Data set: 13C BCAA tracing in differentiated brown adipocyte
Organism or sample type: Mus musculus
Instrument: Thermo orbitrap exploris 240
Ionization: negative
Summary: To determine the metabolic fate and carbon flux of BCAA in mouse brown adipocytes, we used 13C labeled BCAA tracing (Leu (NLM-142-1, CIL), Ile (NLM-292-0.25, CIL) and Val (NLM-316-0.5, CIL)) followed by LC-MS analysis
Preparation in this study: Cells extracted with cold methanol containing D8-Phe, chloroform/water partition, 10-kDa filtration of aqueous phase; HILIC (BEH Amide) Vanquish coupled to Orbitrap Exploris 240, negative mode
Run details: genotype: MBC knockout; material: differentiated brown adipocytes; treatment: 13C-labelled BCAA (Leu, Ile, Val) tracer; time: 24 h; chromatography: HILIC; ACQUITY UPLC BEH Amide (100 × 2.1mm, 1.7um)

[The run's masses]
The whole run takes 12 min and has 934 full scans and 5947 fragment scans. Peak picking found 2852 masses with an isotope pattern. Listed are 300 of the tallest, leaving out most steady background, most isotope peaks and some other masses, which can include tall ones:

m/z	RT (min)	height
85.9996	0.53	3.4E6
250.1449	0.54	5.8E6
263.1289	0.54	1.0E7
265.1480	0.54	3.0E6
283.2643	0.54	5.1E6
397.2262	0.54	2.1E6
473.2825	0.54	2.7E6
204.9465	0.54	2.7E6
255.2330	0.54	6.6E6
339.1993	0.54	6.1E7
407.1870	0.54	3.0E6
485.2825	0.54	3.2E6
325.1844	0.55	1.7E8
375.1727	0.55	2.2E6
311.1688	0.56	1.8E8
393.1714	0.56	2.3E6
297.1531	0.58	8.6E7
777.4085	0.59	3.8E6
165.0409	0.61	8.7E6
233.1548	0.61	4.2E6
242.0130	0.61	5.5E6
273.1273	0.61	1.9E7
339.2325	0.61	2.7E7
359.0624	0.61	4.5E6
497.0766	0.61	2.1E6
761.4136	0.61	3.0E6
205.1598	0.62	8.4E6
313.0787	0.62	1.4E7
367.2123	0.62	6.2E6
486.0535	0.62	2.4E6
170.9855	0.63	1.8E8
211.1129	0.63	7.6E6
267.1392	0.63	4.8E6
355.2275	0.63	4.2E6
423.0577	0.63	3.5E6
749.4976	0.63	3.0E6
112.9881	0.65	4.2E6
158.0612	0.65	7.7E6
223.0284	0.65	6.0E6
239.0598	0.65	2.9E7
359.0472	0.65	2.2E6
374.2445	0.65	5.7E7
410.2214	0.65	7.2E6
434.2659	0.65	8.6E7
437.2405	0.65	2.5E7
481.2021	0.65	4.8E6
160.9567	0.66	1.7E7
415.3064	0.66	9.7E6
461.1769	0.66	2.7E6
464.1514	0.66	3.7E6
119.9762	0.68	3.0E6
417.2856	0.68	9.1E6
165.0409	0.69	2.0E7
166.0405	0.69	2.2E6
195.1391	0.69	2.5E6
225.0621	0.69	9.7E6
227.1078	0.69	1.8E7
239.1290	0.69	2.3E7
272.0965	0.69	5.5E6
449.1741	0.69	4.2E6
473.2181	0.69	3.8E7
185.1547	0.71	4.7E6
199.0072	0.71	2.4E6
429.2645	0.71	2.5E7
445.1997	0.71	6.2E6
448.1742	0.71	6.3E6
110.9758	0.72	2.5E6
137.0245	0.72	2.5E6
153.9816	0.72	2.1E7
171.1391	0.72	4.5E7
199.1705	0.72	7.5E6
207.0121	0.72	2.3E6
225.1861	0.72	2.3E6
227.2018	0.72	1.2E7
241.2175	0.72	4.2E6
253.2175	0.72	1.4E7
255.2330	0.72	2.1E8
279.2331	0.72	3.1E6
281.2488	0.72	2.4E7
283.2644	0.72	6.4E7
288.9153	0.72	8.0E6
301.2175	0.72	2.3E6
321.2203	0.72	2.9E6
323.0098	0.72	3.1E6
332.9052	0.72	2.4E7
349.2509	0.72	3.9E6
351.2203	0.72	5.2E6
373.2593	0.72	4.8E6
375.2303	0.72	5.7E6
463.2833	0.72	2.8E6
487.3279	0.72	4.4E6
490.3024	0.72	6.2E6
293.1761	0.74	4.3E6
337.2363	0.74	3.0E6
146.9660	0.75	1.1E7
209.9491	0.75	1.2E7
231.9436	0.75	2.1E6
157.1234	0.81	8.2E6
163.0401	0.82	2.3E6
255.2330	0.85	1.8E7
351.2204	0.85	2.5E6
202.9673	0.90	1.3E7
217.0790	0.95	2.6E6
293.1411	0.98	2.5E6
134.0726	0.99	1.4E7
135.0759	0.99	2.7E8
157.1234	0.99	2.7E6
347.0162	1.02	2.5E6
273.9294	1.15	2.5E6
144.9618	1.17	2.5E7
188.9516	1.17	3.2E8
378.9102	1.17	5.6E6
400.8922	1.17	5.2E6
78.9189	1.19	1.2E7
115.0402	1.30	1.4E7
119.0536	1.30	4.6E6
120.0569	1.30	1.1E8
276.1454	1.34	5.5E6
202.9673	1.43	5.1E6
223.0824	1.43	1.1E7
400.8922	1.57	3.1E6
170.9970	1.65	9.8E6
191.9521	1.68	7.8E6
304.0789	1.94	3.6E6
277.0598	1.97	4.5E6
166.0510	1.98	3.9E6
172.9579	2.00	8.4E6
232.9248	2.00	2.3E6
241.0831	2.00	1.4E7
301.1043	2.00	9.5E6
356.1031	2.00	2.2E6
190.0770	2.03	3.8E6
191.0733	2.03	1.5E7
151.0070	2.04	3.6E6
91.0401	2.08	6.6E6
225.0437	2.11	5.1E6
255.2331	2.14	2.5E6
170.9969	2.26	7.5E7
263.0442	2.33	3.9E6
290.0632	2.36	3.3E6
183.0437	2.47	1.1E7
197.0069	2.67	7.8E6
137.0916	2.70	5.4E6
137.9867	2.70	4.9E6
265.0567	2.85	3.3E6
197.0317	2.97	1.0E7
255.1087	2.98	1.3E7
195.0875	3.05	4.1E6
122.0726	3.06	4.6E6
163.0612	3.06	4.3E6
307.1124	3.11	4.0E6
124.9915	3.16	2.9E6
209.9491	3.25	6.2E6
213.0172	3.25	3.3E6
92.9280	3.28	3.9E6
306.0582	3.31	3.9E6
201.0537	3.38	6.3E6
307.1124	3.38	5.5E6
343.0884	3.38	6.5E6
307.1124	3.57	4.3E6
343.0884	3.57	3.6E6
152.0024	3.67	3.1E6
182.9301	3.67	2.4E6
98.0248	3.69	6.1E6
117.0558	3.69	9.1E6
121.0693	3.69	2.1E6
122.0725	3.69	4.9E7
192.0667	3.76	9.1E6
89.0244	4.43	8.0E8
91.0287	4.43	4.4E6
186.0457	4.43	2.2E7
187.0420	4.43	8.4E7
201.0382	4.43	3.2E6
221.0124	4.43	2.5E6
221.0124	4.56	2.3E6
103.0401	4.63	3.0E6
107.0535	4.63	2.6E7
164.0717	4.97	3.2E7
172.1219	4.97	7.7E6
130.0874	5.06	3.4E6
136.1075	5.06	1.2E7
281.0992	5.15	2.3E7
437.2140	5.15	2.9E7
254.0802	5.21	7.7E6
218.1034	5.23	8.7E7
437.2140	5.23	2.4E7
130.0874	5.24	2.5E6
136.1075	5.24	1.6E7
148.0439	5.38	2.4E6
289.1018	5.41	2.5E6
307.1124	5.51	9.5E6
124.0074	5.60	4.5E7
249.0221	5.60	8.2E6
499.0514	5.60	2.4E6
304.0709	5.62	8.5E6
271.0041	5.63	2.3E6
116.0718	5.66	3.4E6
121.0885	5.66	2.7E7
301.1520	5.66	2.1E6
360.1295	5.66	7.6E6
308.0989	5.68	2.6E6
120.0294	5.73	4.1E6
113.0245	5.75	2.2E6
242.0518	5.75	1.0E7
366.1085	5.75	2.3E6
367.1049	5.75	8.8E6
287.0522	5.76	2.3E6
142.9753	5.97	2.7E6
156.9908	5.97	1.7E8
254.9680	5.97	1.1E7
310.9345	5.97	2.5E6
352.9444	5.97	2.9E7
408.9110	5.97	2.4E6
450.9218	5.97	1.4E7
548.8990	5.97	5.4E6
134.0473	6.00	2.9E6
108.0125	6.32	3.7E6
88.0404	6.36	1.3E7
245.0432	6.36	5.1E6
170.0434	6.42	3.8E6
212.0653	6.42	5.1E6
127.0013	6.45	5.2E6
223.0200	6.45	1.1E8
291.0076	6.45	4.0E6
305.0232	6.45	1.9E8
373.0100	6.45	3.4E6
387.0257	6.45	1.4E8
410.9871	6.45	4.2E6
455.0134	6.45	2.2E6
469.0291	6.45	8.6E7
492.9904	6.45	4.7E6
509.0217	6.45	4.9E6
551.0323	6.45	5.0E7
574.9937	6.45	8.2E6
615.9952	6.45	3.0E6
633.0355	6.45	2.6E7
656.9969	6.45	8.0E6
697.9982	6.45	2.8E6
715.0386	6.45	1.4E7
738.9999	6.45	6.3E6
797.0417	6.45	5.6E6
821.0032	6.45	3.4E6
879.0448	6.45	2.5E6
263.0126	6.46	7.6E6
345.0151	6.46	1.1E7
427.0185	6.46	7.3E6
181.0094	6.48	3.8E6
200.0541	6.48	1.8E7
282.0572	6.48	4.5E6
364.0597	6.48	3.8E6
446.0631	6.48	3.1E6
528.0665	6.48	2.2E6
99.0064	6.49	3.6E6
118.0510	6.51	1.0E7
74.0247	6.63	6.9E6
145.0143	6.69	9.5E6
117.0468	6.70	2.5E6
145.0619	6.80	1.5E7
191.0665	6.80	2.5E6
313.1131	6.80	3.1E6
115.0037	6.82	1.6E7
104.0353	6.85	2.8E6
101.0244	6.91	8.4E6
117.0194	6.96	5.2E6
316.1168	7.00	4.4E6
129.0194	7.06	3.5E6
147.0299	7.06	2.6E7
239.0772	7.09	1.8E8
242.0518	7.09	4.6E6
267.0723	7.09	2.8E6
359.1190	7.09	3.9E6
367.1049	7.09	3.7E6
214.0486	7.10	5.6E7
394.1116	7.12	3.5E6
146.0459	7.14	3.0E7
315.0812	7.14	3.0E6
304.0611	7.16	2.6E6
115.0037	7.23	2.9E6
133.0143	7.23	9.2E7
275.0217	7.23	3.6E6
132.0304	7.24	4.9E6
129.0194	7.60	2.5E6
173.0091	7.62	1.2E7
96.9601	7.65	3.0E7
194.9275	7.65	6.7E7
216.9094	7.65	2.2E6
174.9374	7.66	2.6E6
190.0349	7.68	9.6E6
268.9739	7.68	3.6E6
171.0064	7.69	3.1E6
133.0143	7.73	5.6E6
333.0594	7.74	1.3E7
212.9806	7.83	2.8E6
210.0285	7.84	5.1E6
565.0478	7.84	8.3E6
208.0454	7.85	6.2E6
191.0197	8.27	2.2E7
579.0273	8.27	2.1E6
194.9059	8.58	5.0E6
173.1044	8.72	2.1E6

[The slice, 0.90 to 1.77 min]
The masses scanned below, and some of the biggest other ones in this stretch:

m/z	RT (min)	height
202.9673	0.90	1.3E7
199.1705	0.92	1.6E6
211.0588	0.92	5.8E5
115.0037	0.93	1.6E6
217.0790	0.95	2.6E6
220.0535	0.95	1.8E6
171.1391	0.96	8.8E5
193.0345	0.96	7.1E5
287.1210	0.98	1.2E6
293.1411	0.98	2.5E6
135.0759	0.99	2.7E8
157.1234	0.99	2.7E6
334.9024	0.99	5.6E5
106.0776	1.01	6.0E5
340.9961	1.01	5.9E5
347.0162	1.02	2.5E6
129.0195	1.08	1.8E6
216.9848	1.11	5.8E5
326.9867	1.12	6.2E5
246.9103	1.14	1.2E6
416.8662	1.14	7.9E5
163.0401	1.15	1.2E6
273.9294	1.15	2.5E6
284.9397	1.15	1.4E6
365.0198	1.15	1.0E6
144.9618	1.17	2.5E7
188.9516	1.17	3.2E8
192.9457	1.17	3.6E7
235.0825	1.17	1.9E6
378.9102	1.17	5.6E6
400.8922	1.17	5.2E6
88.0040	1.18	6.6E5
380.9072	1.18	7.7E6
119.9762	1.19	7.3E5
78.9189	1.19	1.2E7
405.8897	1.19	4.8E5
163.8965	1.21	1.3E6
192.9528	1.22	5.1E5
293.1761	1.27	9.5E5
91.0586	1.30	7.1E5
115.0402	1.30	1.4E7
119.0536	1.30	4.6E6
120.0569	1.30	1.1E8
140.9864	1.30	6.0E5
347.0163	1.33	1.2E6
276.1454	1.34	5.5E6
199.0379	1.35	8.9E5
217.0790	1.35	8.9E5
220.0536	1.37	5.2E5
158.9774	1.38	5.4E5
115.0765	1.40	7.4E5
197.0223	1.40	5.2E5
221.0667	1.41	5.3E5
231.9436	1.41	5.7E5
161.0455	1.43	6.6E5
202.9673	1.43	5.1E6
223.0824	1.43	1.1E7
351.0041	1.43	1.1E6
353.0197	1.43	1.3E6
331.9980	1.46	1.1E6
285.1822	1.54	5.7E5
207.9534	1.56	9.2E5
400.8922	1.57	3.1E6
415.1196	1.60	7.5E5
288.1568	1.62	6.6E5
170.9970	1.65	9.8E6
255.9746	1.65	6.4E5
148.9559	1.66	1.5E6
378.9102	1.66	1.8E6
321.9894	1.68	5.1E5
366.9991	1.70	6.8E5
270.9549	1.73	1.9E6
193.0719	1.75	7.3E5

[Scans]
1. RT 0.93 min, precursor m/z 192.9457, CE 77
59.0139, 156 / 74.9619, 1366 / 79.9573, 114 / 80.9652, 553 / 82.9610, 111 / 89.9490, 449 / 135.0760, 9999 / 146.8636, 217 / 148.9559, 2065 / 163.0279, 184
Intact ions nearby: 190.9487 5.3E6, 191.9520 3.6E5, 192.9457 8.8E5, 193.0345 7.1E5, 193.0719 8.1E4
Likely inorganic or metal-containing ion. (p = 0.80)

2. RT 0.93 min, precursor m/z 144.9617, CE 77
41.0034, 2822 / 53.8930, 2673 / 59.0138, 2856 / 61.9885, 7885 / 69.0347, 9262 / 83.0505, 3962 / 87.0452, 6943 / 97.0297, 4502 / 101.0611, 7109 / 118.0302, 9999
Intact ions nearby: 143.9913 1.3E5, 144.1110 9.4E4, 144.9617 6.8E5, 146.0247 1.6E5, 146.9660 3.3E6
The ion is C6H3Cl2-. Possibly formed in the source. Some main peaks are unassigned, so the spectrum may be mixed.

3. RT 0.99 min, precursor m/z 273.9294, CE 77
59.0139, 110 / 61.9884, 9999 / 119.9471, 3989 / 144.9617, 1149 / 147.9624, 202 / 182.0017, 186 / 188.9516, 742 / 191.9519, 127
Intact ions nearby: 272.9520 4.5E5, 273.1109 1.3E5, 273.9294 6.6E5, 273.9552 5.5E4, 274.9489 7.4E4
Likely inorganic or metal-containing ion. (p = 0.80)

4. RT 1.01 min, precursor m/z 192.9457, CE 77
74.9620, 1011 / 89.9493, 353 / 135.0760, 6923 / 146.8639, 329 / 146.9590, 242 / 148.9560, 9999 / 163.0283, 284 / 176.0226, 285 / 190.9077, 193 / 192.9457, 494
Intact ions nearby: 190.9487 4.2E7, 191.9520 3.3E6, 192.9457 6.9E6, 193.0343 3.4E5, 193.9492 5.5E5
Likely inorganic or metal-containing ion. (p = 0.80)

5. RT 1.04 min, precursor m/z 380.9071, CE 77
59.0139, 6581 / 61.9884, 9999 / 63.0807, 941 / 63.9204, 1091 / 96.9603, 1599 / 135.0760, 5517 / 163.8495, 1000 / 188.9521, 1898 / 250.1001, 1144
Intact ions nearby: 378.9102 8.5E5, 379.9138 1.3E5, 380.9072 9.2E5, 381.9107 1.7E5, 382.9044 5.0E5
Probably not a sample metabolite as such: salt cluster ion, C2H2N2O12SF3Na2-. (p = 0.93)

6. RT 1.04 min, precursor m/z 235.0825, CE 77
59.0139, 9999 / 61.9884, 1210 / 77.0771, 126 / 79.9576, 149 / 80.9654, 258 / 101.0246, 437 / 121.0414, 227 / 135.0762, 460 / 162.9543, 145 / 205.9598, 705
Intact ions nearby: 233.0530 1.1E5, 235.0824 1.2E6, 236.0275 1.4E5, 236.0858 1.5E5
The ion is C9H15O7-. (p = 0.98).
Fragment ions: m/z 59.0139 C2H3O2- | m/z 101.0246 C4H5O3-

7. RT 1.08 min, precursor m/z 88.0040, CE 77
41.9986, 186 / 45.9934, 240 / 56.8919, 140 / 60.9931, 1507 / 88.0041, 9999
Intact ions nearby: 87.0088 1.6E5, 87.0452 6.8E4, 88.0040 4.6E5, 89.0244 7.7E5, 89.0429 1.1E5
The ion is C2H2NO3-. (p = 1.00). Class: Carboxylic acids and derivatives.
Fragment ions: m/z 41.9986 CNO- (loss of CH2O2) | m/z 60.9931 CHO3- (loss of HCN) | m/z 88.0041 precursor

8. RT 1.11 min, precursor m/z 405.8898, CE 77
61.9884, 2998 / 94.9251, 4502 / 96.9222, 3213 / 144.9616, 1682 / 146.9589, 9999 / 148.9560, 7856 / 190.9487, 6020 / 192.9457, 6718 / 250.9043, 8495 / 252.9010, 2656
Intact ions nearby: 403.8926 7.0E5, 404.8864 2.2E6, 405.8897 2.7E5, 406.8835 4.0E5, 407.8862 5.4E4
Likely inorganic or metal-containing ion. (p = 0.80)

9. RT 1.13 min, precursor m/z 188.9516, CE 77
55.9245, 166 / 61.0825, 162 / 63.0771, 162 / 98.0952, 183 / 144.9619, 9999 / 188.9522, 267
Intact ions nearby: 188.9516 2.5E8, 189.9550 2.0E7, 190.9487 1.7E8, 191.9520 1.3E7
The ion is C7H3Cl2O2-. (p = 1.00).
Fragment ions: m/z 144.9619 C6H3Cl2- (loss of CO2) | m/z 188.9522 precursor

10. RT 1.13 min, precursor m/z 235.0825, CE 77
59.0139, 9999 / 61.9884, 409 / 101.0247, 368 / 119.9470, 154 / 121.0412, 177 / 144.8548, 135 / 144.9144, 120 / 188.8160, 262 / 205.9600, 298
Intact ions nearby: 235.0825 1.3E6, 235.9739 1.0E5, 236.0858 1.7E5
The ion is C9H15O7-. (p = 0.98).
Fragment ions: m/z 59.0139 C2H3O2-

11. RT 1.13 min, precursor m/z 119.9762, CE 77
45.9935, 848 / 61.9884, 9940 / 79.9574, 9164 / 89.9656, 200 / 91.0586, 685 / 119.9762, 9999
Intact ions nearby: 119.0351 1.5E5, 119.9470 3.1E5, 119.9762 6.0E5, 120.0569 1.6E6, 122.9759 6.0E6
The ion is C2H2NO3S-. (p = 0.99)

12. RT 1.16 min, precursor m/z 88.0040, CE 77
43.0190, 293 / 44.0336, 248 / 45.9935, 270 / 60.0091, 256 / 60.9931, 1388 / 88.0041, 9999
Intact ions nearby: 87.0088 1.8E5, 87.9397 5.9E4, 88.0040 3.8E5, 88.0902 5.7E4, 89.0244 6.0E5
The ion is C2H2NO3-. (p = 1.00).
Fragment ions: m/z 60.0091 CH2NO2- (loss of CO) | m/z 60.9931 CHO3- (loss of HCN) | m/z 88.0041 precursor

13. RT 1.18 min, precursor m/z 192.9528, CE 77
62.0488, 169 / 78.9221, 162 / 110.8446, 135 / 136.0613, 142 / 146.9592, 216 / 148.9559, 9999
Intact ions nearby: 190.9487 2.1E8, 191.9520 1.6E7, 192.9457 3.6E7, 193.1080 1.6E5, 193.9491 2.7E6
Likely inorganic or metal-containing ion. (p = 0.65) The spectrum may be mixed.

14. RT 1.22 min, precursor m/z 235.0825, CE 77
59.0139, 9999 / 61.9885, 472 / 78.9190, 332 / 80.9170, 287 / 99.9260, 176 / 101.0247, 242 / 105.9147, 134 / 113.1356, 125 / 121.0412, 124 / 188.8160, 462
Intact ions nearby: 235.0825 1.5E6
The ion is C9H15O7-. (p = 0.98).
Fragment ions: m/z 59.0139 C2H3O2-

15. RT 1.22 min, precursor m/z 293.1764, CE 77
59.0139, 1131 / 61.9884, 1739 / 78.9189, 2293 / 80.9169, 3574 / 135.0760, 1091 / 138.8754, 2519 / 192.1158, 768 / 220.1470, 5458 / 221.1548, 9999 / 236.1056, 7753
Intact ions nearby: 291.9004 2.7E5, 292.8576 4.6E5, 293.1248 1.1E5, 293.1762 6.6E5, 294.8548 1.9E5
The ion is C17H25O4-. (p = 0.95).
Fragment ions: m/z 59.0139 C2H3O2- | m/z 220.1470 C14H20O2-• | m/z 221.1548 C14H21O2- (loss of C3H4O2) | m/z 236.1056 C13H16O4-•

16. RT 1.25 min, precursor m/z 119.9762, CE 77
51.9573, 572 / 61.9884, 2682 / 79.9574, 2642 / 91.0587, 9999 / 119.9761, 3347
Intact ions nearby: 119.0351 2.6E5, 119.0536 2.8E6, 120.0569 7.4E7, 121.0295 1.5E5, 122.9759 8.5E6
Ion formula probably C2H2NO3S-. The spectrum may be mixed.

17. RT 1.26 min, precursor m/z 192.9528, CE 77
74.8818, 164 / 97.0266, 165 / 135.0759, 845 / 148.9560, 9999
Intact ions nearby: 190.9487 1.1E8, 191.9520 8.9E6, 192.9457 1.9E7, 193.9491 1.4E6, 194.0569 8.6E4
Likely inorganic or metal-containing ion. (p = 0.65) The spectrum may be mixed.

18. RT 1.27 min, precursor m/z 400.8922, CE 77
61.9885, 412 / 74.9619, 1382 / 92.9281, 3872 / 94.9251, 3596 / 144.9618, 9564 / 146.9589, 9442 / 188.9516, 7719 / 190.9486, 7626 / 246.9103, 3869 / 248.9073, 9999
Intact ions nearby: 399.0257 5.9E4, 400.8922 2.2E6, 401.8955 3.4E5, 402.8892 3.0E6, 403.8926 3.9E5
Likely inorganic or metal-containing ion. (p = 0.80)

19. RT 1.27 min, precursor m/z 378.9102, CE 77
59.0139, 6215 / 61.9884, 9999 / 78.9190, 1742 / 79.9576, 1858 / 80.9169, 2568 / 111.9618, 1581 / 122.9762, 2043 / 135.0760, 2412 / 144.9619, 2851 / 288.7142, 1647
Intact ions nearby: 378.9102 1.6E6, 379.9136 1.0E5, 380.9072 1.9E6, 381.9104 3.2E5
The ion is C14H7Cl4O4-. Another ion of the same compound would help confirm this. Some main peaks are unassigned, so the spectrum may be mixed.

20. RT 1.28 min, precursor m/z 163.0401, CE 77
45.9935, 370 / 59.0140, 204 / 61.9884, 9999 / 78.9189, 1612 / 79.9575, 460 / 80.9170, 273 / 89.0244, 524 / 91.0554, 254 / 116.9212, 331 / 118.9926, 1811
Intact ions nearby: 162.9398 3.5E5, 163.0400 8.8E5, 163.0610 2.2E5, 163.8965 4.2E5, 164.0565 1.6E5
The ion is C9H7O3-. Some main peaks are unassigned, so the spectrum may be mixed.

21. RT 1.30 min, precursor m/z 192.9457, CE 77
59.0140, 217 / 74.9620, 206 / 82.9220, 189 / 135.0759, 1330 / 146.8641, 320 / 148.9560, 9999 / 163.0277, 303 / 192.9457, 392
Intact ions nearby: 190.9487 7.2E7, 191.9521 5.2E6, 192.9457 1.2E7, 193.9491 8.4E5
Likely inorganic or metal-containing ion. (p = 0.80)

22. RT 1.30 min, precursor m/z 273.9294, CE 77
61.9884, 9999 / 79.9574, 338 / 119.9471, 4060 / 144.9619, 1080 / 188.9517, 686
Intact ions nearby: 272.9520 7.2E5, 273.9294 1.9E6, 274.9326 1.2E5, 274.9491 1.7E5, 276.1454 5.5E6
Likely inorganic or metal-containing ion. (p = 0.80)

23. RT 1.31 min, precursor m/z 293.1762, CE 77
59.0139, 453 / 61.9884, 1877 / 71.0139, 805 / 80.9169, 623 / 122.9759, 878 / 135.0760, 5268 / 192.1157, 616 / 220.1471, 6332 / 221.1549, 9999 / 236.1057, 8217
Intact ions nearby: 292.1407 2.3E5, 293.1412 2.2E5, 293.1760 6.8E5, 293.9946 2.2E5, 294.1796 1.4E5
The ion is C17H25O4-. (p = 0.98).
Fragment ions: m/z 59.0139 C2H3O2- | m/z 71.0139 C3H3O2- | m/z 220.1471 C14H20O2-• | m/z 221.1549 C14H21O2- (loss of C3H4O2) | m/z 236.1057 C13H16O4-•

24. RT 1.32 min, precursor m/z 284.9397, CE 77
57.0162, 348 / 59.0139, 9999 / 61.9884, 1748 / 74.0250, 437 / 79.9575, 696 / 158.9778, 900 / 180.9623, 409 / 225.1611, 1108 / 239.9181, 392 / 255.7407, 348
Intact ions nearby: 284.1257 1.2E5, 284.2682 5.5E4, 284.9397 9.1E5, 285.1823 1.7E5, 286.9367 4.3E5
Likely inorganic or metal-containing ion. A better scan would help confirm this. (p = 0.78)

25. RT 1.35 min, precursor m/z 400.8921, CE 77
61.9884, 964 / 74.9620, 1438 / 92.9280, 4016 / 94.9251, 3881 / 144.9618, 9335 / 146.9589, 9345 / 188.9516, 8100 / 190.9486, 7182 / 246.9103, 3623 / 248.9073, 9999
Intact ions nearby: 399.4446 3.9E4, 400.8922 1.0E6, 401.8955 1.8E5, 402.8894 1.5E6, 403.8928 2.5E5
Likely inorganic or metal-containing ion. (p = 0.80)

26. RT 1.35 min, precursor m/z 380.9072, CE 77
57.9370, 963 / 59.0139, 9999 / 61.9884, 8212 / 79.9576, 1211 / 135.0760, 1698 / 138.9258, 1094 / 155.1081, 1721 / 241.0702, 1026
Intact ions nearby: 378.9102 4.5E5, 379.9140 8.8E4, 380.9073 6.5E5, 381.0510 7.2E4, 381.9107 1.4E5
Probably not a sample metabolite as such: salt cluster ion, C2H2N2O12SF3Na2-. (p = 0.93)

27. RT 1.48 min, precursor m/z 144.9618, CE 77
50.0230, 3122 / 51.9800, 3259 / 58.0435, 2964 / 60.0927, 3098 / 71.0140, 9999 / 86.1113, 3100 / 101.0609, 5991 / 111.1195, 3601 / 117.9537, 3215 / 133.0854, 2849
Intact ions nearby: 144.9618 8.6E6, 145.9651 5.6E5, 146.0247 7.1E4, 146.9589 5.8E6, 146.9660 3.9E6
This mass peaks at the same time as that of scan 9, whose fragments include this mass, so it may be a piece broken off in the ion source. Without that clue: The ion is C6H3Cl2-. Possibly formed in the source. Some main peaks are unassigned, so the spectrum may be mixed.

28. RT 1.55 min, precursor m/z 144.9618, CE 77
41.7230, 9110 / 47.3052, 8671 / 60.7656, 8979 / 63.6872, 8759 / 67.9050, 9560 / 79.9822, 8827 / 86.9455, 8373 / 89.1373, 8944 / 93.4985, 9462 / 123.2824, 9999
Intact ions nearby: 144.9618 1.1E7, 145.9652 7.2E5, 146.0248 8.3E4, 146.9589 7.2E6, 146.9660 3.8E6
This mass peaks at the same time as that of scan 9, whose fragments include this mass, so it may be a piece broken off in the ion source. Without that clue: The ion is C6H3Cl2-. Possibly formed in the source. Some main peaks are unassigned, so the spectrum may be mixed.

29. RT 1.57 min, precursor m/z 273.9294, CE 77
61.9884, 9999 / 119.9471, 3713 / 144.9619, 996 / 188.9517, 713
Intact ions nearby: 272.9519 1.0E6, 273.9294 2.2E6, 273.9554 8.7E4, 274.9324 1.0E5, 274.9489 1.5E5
Likely inorganic or metal-containing ion. (p = 0.80)

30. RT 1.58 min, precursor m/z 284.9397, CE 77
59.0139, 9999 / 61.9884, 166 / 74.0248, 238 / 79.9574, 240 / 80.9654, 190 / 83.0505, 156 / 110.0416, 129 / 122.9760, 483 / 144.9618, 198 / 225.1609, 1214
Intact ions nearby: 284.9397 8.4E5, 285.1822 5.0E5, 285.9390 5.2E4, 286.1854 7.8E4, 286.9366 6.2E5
Likely inorganic or metal-containing ion. A better scan would help confirm this. (p = 0.78)

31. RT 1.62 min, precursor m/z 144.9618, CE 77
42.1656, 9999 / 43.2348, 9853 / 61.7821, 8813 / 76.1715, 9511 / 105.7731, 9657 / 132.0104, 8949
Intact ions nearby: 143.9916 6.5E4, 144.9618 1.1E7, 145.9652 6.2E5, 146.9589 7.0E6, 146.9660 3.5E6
This mass peaks at the same time as that of scan 9, whose fragments include this mass, so it may be a piece formed before the scan. Going by this scan only: Ion formula probably C6H3Cl2-. Possibly formed in the source. Some main peaks are unassigned, so the spectrum may be mixed.

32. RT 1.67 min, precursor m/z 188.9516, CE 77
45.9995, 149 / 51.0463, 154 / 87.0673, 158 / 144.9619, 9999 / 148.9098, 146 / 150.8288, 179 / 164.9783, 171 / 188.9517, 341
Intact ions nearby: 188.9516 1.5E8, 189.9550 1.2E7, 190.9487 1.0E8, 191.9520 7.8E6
Likely formula C7H4Cl2O2 ([M-H]-, ion C7H3Cl2O2-). A better scan would help confirm this. (p = 0.92).
Structure candidates for C7H4Cl2O2 [M-H]-, most likely first: 2,4-Dichlorobenzoic acid, O=C(O)c1ccc(Cl)cc1Cl: 0.37 | 3,4-dichlorobenzoic acid, O=C(O)c1ccc(Cl)c(Cl)c1: 0.13 | 2,5-dichlorobenzoic acid, O=C(O)c1cc(Cl)ccc1Cl: 0.11 | something else: 0.39
Fragment ions: m/z 144.9619 C6H3Cl2- (loss of CO2) | m/z 188.9517 precursor

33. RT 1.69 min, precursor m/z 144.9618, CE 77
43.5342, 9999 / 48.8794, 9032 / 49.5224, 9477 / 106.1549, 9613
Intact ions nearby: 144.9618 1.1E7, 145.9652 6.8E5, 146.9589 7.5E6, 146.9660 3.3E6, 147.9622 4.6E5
Elutes with scan 32, whose fragments include this mass, so it may be a piece broken off in the ion source. Without that clue: The ion is C6H3Cl2-. Possibly formed in the source. Some main peaks are unassigned, so the spectrum may be mixed.

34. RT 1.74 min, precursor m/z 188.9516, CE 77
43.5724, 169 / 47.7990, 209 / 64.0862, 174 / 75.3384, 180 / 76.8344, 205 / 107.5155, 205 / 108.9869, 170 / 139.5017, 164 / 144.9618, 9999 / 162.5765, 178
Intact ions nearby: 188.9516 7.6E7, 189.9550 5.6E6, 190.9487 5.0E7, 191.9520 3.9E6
Likely formula C7H4Cl2O2 ([M-H]-, ion C7H3Cl2O2-). (p = 0.99). Class: Benzene and substituted derivatives.
Structure candidates for C7H4Cl2O2 [M-H]-, most likely first: 2,4-Dichlorobenzoic acid, O=C(O)c1ccc(Cl)cc1Cl: 0.41 | 2,5-dichlorobenzoic acid, O=C(O)c1cc(Cl)ccc1Cl: 0.13 | 3,4-dichlorobenzoic acid, O=C(O)c1ccc(Cl)c(Cl)c1: 0.12 | something else: 0.34
Fragment ions: m/z 144.9618 C6H3Cl2- (loss of CO2)

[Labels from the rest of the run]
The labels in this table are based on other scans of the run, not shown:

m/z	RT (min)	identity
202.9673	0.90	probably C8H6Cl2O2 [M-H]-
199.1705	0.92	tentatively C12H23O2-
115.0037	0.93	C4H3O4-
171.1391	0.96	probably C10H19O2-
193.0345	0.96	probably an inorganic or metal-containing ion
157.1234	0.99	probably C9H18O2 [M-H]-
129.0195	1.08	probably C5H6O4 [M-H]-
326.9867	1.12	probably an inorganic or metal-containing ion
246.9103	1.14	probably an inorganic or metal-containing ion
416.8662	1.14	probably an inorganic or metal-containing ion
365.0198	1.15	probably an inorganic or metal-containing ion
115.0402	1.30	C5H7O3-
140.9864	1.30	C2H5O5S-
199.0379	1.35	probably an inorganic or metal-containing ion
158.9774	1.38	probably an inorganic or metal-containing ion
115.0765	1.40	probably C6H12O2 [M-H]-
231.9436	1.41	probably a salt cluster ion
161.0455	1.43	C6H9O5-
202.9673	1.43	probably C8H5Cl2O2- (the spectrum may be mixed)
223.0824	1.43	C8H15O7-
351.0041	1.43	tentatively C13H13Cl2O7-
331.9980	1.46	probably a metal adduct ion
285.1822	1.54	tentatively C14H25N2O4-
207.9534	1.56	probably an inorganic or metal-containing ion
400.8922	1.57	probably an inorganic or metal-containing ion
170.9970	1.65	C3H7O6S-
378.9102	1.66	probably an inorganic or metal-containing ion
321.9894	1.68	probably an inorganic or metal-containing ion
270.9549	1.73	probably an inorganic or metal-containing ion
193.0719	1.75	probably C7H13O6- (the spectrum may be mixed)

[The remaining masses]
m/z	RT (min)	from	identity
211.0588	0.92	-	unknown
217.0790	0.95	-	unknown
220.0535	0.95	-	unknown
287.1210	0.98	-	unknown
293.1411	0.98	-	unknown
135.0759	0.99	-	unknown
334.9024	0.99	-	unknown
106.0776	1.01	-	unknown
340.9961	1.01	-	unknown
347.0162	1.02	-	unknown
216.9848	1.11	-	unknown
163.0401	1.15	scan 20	probably C9H7O3- (the spectrum may be mixed)
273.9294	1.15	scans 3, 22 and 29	probably an inorganic or metal-containing ion
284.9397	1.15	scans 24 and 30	probably an inorganic or metal-containing ion
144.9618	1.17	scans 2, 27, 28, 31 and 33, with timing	C6H3Cl2-, probably an in-source fragment of the molecule that gives 188.9516 (C7H4Cl2O2)
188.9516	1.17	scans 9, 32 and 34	probably C7H4Cl2O2 [M-H]-
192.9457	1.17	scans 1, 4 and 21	probably an inorganic or metal-containing ion
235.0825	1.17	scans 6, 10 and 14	C9H15O7-
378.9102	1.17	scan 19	probably C14H7Cl4O4- (the spectrum may be mixed)
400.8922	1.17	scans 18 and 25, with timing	probably [2M+Na-2H]- of the molecule that gives 188.9516 (C7H4Cl2O2)
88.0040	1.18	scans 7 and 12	C2H2NO3-
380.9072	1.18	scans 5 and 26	probably a salt cluster ion
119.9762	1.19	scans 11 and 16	C2H2NO3S-
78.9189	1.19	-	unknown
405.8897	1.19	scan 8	probably an inorganic or metal-containing ion
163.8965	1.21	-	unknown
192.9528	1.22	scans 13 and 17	probably an inorganic or metal-containing ion
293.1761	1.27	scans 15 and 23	C17H25O4-
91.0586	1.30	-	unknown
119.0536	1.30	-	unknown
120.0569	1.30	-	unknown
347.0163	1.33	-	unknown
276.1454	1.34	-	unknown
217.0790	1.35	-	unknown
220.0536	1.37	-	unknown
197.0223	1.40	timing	probably [M+Cl]- of the molecule that gives 161.0455 (C6H10O5)
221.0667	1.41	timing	probably [M+CH3COO]- of the molecule that gives 161.0455 (C6H10O5)
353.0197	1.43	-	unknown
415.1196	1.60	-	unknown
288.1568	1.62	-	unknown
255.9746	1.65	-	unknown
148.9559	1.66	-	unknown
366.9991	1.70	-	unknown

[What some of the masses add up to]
- At 1.17 min, 3 masses probably come from one molecule, C7H4Cl2O2: 188.9516 [M-H]-, 400.8922 [2M+Na-2H]- and 144.9618 fragment.
- At 1.43 min, 3 masses probably come from one molecule, C6H10O5: 161.0455 [M-H]-, 221.0667 [M+CH3COO]- and 197.0223 [M+Cl]-.